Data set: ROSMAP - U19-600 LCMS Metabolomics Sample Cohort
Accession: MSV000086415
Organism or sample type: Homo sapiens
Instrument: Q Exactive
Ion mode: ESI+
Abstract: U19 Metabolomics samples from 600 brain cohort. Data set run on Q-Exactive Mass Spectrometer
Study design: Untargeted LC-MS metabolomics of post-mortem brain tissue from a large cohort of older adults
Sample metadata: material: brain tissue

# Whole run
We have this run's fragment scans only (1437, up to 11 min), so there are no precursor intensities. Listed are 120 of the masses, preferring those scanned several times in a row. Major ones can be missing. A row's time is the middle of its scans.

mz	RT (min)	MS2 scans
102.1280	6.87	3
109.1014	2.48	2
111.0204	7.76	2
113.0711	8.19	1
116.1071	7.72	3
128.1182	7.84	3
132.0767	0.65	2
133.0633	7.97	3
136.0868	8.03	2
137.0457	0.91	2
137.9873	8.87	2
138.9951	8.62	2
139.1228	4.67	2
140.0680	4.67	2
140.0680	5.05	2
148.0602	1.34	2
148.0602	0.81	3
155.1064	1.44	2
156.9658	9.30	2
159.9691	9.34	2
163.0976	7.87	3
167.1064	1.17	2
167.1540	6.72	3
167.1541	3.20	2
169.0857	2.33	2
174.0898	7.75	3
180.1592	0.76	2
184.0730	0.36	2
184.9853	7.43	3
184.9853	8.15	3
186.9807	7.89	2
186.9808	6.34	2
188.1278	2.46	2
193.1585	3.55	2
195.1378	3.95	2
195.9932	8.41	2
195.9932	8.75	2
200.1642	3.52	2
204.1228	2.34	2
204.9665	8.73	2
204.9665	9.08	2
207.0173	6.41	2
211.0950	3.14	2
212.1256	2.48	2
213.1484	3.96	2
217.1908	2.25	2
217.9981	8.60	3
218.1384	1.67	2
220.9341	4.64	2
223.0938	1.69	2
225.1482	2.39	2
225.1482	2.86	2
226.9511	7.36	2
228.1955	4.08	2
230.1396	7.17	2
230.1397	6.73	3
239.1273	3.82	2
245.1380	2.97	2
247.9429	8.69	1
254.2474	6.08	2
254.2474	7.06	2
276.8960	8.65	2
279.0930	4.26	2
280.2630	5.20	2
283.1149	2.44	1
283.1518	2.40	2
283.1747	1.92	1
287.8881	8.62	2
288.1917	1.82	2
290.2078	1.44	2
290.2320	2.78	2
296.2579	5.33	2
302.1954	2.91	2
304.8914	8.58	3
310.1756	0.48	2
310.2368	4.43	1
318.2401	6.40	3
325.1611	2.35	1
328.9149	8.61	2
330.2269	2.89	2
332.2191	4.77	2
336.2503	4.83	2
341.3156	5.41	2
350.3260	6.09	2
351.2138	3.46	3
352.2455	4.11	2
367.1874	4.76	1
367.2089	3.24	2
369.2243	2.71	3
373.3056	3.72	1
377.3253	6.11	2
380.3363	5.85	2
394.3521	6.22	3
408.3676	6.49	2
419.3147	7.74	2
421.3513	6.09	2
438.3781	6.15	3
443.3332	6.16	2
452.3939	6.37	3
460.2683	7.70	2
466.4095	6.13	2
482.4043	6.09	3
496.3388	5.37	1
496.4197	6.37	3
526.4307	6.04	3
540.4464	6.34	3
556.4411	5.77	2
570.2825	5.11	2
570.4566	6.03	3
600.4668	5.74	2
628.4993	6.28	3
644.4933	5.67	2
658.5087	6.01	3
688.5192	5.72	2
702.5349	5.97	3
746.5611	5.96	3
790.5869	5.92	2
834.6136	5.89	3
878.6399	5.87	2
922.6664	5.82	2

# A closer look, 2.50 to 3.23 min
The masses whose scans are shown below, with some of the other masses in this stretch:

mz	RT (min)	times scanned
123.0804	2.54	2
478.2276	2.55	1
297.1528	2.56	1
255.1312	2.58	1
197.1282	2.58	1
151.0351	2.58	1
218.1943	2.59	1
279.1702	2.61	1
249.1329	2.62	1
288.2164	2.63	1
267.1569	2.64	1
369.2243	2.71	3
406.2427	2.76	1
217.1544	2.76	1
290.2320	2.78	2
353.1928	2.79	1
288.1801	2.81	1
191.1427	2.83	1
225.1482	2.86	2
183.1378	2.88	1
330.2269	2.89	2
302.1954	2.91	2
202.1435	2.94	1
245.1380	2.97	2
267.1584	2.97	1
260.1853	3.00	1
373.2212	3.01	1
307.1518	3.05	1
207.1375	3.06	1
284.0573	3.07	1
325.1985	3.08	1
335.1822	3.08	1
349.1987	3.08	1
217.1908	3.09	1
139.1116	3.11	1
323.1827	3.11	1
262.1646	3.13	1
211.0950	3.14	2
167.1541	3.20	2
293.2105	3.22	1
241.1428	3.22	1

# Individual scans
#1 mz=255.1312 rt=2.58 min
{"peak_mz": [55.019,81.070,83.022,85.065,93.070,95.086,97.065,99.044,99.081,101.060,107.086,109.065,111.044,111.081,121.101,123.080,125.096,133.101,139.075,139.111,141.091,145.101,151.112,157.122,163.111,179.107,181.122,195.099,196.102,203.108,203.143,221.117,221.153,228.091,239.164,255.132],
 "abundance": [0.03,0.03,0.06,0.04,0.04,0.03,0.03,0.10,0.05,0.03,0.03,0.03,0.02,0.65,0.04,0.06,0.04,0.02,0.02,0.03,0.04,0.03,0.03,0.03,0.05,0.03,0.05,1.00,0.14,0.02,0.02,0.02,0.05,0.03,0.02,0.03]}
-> Low-mass fragments fit 111.081 C7H11O+, 99.044 C5H7O2+.

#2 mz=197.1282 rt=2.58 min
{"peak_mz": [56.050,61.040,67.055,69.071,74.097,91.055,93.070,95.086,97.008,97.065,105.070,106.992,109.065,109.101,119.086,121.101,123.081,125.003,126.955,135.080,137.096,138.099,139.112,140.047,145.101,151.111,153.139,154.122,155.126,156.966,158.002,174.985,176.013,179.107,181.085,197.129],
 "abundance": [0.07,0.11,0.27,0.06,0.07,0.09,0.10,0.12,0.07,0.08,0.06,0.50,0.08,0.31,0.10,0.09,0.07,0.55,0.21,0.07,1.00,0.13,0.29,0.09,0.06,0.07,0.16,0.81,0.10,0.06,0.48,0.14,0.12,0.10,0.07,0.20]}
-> Tentative composition C10H17N2O2+. Confidence 0.76.
Annotated peaks: m/z 56.050 C3H6N+; m/z 67.055 C5H7+; m/z 69.071 C5H9+; m/z 74.097 C4H12N+; m/z 91.055 C7H7+; m/z 93.070 C7H9+; m/z 95.086 C7H11+; m/z 97.065 C6H9O+; m/z 105.070 C8H9+; m/z 109.065 C7H9O+; m/z 109.101 C8H13+; m/z 119.086 C9H11+; m/z 121.101 C9H13+; m/z 123.081 C8H11O+; m/z 135.080 C9H11O+; m/z 137.096 C9H13O+; m/z 139.112 C9H15O+; m/z 153.139 C9H17N2+; m/z 154.122 C9H16NO+; m/z 197.129 C10H17N2O2+ (precursor)

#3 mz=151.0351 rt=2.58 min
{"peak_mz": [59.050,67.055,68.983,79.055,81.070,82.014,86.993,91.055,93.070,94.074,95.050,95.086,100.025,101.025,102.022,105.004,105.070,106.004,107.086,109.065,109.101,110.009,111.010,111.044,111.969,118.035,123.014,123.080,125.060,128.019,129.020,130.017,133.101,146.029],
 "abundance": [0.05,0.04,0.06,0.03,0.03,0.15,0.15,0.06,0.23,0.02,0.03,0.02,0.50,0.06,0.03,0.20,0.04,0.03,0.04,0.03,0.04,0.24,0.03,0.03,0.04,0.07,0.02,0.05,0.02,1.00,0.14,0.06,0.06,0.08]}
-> Probably not a sample metabolite as such: magnesium adduct ion, MgC5H7N2O2+. Confidence 0.79.

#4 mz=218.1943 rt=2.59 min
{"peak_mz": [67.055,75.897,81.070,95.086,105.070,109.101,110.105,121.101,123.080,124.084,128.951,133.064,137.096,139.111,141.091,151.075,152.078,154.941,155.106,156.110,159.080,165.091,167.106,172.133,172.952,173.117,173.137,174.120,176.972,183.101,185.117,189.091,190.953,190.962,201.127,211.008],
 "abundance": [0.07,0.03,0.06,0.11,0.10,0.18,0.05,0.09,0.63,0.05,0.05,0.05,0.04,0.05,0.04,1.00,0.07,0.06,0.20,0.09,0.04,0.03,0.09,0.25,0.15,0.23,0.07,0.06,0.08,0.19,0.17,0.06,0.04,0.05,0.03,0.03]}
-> Unknown.

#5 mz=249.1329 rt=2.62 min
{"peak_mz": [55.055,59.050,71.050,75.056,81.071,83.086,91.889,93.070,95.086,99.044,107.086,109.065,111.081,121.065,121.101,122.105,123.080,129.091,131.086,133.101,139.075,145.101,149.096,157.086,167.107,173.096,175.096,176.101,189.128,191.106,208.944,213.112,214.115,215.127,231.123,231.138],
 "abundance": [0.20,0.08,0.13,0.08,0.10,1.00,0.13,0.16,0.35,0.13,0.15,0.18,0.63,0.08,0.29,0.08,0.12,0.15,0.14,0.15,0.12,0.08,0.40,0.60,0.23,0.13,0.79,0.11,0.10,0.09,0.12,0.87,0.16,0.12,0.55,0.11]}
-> Tentatively the lipid MG 8:1;O2 (C11H20O6, [M+H]+). Confidence 0.55.
Annotated peaks: m/z 55.055 C4H7+; m/z 59.050 C3H7O+; m/z 71.050 C4H7O+; m/z 81.071 C6H9+; m/z 83.086 C6H11+; m/z 93.070 C7H9+; m/z 95.086 C7H11+; m/z 99.044 C5H7O2+; m/z 107.086 C8H11+; m/z 109.065 C7H9O+; m/z 111.081 C7H11O+; m/z 121.065 C8H9O+; m/z 121.101 C9H13+; m/z 123.080 C8H11O+; m/z 129.091 C7H13O2+; m/z 131.086 C10H11+; m/z 133.101 C10H13+; m/z 139.075 C8H11O2+; m/z 149.096 C10H13O+; m/z 157.086 C8H13O3+; m/z 167.107 C10H15O2+; m/z 175.096 C8H15O4+; m/z 213.112 C11H17O4+; m/z 231.123 C11H19O5+

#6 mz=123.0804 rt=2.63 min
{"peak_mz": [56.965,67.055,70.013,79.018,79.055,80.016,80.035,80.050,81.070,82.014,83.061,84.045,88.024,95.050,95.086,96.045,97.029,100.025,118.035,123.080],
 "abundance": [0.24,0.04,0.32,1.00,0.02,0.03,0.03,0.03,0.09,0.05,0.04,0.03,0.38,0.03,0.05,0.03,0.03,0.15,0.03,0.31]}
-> Likely formula C8H10O ([M+H]+, ion C8H11O+).

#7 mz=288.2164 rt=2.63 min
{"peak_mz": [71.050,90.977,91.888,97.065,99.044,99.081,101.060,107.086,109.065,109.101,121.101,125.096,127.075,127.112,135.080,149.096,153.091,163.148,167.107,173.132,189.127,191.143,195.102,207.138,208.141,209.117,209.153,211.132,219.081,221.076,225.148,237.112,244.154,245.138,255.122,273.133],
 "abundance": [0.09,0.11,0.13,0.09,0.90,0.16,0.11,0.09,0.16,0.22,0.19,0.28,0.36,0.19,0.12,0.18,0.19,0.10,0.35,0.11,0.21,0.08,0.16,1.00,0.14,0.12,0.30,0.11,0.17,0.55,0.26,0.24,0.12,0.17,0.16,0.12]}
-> Likely formula C15H26O4 ([M+NH4]+, ion C15H30NO4+). Confidence 0.79.
Annotated peaks: m/z 71.050 C4H7O+; m/z 97.065 C6H9O+; m/z 99.044 C5H7O2+; m/z 99.081 C6H11O+; m/z 101.060 C5H9O2+; m/z 107.086 C8H11+; m/z 109.065 C7H9O+; m/z 109.101 C8H13+; m/z 121.101 C9H13+; m/z 125.096 C8H13O+; m/z 127.075 C7H11O2+; m/z 127.112 C8H15O+; m/z 135.080 C9H11O+; m/z 149.096 C10H13O+; m/z 153.091 C9H13O2+; m/z 163.148 C12H19+; m/z 173.132 C13H17+; m/z 189.127 C13H17O+; m/z 191.143 C13H19O+; m/z 207.138 C13H19O2+; m/z 209.153 C13H21O2+; m/z 211.132 C12H19O3+; m/z 225.148 C13H21O3+; m/z 244.154 C12H22NO4+

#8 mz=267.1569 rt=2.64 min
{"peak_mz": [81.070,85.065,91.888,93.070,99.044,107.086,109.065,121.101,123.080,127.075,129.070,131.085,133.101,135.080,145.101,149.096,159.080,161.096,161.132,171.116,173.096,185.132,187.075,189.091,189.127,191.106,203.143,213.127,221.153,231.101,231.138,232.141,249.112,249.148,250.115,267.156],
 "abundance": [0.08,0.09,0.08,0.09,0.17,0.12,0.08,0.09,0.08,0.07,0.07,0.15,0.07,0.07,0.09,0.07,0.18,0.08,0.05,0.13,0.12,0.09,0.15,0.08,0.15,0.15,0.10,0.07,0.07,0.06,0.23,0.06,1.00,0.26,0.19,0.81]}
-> Tentative composition C13H24NaO4+. A better scan would help confirm this.

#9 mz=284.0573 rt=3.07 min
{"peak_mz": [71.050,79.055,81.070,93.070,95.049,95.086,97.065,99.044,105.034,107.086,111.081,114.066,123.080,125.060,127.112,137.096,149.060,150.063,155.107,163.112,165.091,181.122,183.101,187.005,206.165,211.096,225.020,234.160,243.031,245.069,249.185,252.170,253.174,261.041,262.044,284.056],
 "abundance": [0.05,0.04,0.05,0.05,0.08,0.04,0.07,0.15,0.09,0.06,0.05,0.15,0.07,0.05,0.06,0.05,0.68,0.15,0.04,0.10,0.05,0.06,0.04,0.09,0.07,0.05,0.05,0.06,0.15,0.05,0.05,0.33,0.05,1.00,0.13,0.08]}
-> Low-mass fragments fit 137.096 C9H13O+, 123.080 C8H11O+, 111.081 C7H11O+, 107.086 C8H11+, 99.044 C5H7O2+, 97.065 C6H9O+, 95.049 C6H7O+.

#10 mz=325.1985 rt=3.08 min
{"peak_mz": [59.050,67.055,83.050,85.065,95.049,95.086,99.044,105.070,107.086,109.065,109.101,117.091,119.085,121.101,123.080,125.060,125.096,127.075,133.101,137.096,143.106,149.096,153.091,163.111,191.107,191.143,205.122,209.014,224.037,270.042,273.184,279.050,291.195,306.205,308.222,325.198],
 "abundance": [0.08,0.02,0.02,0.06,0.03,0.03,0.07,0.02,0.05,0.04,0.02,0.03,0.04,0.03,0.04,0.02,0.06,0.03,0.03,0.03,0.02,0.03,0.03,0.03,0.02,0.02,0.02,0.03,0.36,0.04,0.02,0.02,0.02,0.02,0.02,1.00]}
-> Tentative composition C16H30NaO5+. This ion alone may not settle the call. Confidence 0.70.
Annotated peaks: m/z 59.050 C3H7O+; m/z 67.055 C5H7+; m/z 83.050 C5H7O+; m/z 85.065 C5H9O+; m/z 95.049 C6H7O+; m/z 95.086 C7H11+; m/z 99.044 C5H7O2+; m/z 105.070 C8H9+; m/z 107.086 C8H11+; m/z 109.065 C7H9O+; m/z 109.101 C8H13+; m/z 117.091 C6H13O2+; m/z 119.085 C9H11+; m/z 121.101 C9H13+; m/z 123.080 C8H11O+; m/z 125.060 C7H9O2+; m/z 125.096 C8H13O+; m/z 127.075 C7H11O2+; m/z 133.101 C10H13+; m/z 137.096 C9H13O+; m/z 143.106 C8H15O2+; m/z 149.096 C10H13O+; m/z 153.091 C9H13O2+; m/z 163.111 C11H15O+; m/z 191.143 C13H19O+; m/z 205.122 C13H17O2+; m/z 325.198 C16H30NaO5+ (precursor)

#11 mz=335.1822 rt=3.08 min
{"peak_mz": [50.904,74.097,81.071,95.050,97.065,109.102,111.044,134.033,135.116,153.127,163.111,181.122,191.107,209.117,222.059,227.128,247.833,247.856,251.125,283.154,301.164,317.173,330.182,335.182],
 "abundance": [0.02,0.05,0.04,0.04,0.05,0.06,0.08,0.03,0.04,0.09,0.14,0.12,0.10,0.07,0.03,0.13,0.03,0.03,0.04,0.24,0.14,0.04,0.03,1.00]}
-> Likely formula C17H28O5 ([M+Na]+, ion C17H28NaO5+). A better scan would help confirm this. Confidence 0.71.
Chance of each structure for C17H28O5 [M+Na]+: Arteether, CCOC1OC2OC3(C)CCC4C(C)CCC(C1C)C24OO3 0.24; something else 0.76
Annotated peaks: m/z 81.071 C6H9+; m/z 95.050 C6H7O+; m/z 97.065 C6H9O+; m/z 109.102 C8H13+; m/z 111.044 C6H7O2+; m/z 135.116 C10H15+; m/z 153.127 C10H17O+; m/z 163.111 C11H15O+; m/z 181.122 C11H17O2+; m/z 191.107 C12H15O2+; m/z 209.117 C12H17O3+; m/z 227.128 C12H19O4+; m/z 251.125 C12H20NaO4+; m/z 283.154 C15H23O5+; m/z 317.173 C17H26NaO4+; m/z 335.182 C17H28NaO5+ (precursor)

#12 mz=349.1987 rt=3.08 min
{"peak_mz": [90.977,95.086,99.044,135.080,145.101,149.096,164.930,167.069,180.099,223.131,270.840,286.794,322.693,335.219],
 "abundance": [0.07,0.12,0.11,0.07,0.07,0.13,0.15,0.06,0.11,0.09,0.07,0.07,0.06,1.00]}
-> Low-mass fragments fit 145.101 C11H13+, 99.044 C5H7O2+, 95.086 C7H11+.

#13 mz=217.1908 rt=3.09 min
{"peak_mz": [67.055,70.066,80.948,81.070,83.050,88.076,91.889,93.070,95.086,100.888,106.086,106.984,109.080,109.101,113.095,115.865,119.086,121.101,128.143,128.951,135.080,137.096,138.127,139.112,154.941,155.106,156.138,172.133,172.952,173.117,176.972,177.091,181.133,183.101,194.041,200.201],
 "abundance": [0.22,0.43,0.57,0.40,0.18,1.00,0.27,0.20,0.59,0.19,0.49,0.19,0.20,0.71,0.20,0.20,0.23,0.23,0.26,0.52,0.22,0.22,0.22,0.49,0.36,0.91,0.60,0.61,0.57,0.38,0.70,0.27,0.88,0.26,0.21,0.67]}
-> Tentative composition C11H25N2O2+. This ion alone may not settle the call.

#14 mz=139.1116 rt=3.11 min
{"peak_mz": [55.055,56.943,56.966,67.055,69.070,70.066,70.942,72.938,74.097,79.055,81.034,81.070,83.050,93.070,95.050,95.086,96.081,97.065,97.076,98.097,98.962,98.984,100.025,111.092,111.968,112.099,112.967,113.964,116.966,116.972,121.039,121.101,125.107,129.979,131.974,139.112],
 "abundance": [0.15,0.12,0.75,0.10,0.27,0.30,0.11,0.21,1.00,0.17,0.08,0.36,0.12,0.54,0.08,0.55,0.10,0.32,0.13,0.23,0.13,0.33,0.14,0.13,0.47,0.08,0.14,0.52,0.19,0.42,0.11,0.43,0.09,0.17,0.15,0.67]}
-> Neutral losses: H2O to 121.101, C3H6 to 97.065, C2H6O to 93.070, C4H8 to 83.050. Low-mass fragments fit 125.107 C7H13N2+, 121.101 C9H13+, 111.092 C6H11N2+, 98.097 C6H12N+, 97.076 C5H9N2+, 97.065 C6H9O+, 96.081 C6H10N+, 95.086 C7H11+, 95.050 C6H7O+, 93.070 C7H9+, 83.050 C5H7O+, 81.070 C6H9+, 79.055 C6H7+.

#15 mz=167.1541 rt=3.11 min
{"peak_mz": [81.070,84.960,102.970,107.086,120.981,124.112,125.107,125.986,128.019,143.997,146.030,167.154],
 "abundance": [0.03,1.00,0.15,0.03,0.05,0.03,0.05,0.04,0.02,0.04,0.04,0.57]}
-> Tentative composition C10H19N2+. This spectrum alone may not be enough to confirm it. Much of the strong signal is not assigned to this ion.

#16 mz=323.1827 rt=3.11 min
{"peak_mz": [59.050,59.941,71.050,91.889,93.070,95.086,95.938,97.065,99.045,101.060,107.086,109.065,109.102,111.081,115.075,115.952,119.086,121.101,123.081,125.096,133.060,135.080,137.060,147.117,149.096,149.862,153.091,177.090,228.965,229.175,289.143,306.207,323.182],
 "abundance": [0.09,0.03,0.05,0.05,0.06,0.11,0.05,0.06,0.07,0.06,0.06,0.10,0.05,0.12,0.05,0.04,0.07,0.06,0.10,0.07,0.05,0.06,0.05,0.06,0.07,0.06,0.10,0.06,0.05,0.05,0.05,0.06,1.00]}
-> Tentative composition C16H28NaO5+. This ion alone may not settle the call. Confidence 0.58.
Annotated peaks: m/z 59.050 C3H7O+; m/z 71.050 C4H7O+; m/z 93.070 C7H9+; m/z 95.086 C7H11+; m/z 97.065 C6H9O+; m/z 99.045 C5H7O2+; m/z 101.060 C5H9O2+; m/z 107.086 C8H11+; m/z 109.065 C7H9O+; m/z 109.102 C8H13+; m/z 111.081 C7H11O+; m/z 115.075 C6H11O2+; m/z 119.086 C9H11+; m/z 121.101 C9H13+; m/z 123.081 C8H11O+; m/z 125.096 C8H13O+; m/z 135.080 C9H11O+; m/z 137.060 C8H9O2+; m/z 147.117 C11H15+; m/z 149.096 C10H13O+; m/z 153.091 C9H13O2+; m/z 177.090 C11H13O2+; m/z 323.182 C16H28NaO5+ (precursor)

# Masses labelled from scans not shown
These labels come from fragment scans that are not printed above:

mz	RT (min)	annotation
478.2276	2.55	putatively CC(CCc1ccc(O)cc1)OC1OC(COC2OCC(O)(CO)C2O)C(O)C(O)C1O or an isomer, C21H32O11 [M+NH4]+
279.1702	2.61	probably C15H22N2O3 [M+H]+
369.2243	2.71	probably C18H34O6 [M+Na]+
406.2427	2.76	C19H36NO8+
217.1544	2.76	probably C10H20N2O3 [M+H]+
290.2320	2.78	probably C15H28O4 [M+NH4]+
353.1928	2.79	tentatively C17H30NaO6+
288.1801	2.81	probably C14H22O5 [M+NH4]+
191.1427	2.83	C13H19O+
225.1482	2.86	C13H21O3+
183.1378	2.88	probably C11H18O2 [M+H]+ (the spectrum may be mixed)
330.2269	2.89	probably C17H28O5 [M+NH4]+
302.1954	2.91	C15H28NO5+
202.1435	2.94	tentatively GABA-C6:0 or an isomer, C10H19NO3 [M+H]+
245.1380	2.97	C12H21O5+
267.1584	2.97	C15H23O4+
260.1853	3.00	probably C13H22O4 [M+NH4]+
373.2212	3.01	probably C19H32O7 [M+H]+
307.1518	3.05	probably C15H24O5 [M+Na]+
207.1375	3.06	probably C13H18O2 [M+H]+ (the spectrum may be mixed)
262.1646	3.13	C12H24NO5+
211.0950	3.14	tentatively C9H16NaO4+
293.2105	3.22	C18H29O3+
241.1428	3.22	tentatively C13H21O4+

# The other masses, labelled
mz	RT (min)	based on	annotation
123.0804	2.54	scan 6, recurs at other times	probably C8H10O [M+H]+ (perhaps background, or a peak's tail)
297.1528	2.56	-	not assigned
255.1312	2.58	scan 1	not assigned
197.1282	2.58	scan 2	tentatively C10H17N2O2+
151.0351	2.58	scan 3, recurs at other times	probably a magnesium adduct ion (perhaps background, or a peak's tail)
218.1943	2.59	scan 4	not assigned
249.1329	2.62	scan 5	tentatively MG 8:1;O2, C11H20O6 [M+H]+
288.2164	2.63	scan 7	probably C15H26O4 [M+NH4]+
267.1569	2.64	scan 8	tentatively C13H24NaO4+
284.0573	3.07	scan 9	not assigned
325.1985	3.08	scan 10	tentatively C16H30NaO5+
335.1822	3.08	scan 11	probably C17H28O5 [M+Na]+
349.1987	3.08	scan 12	not assigned
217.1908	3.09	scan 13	tentatively C11H25N2O2+
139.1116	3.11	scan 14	not assigned
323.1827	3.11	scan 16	tentatively C16H28NaO5+
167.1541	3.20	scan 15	tentatively C10H19N2+ (the spectrum may be mixed)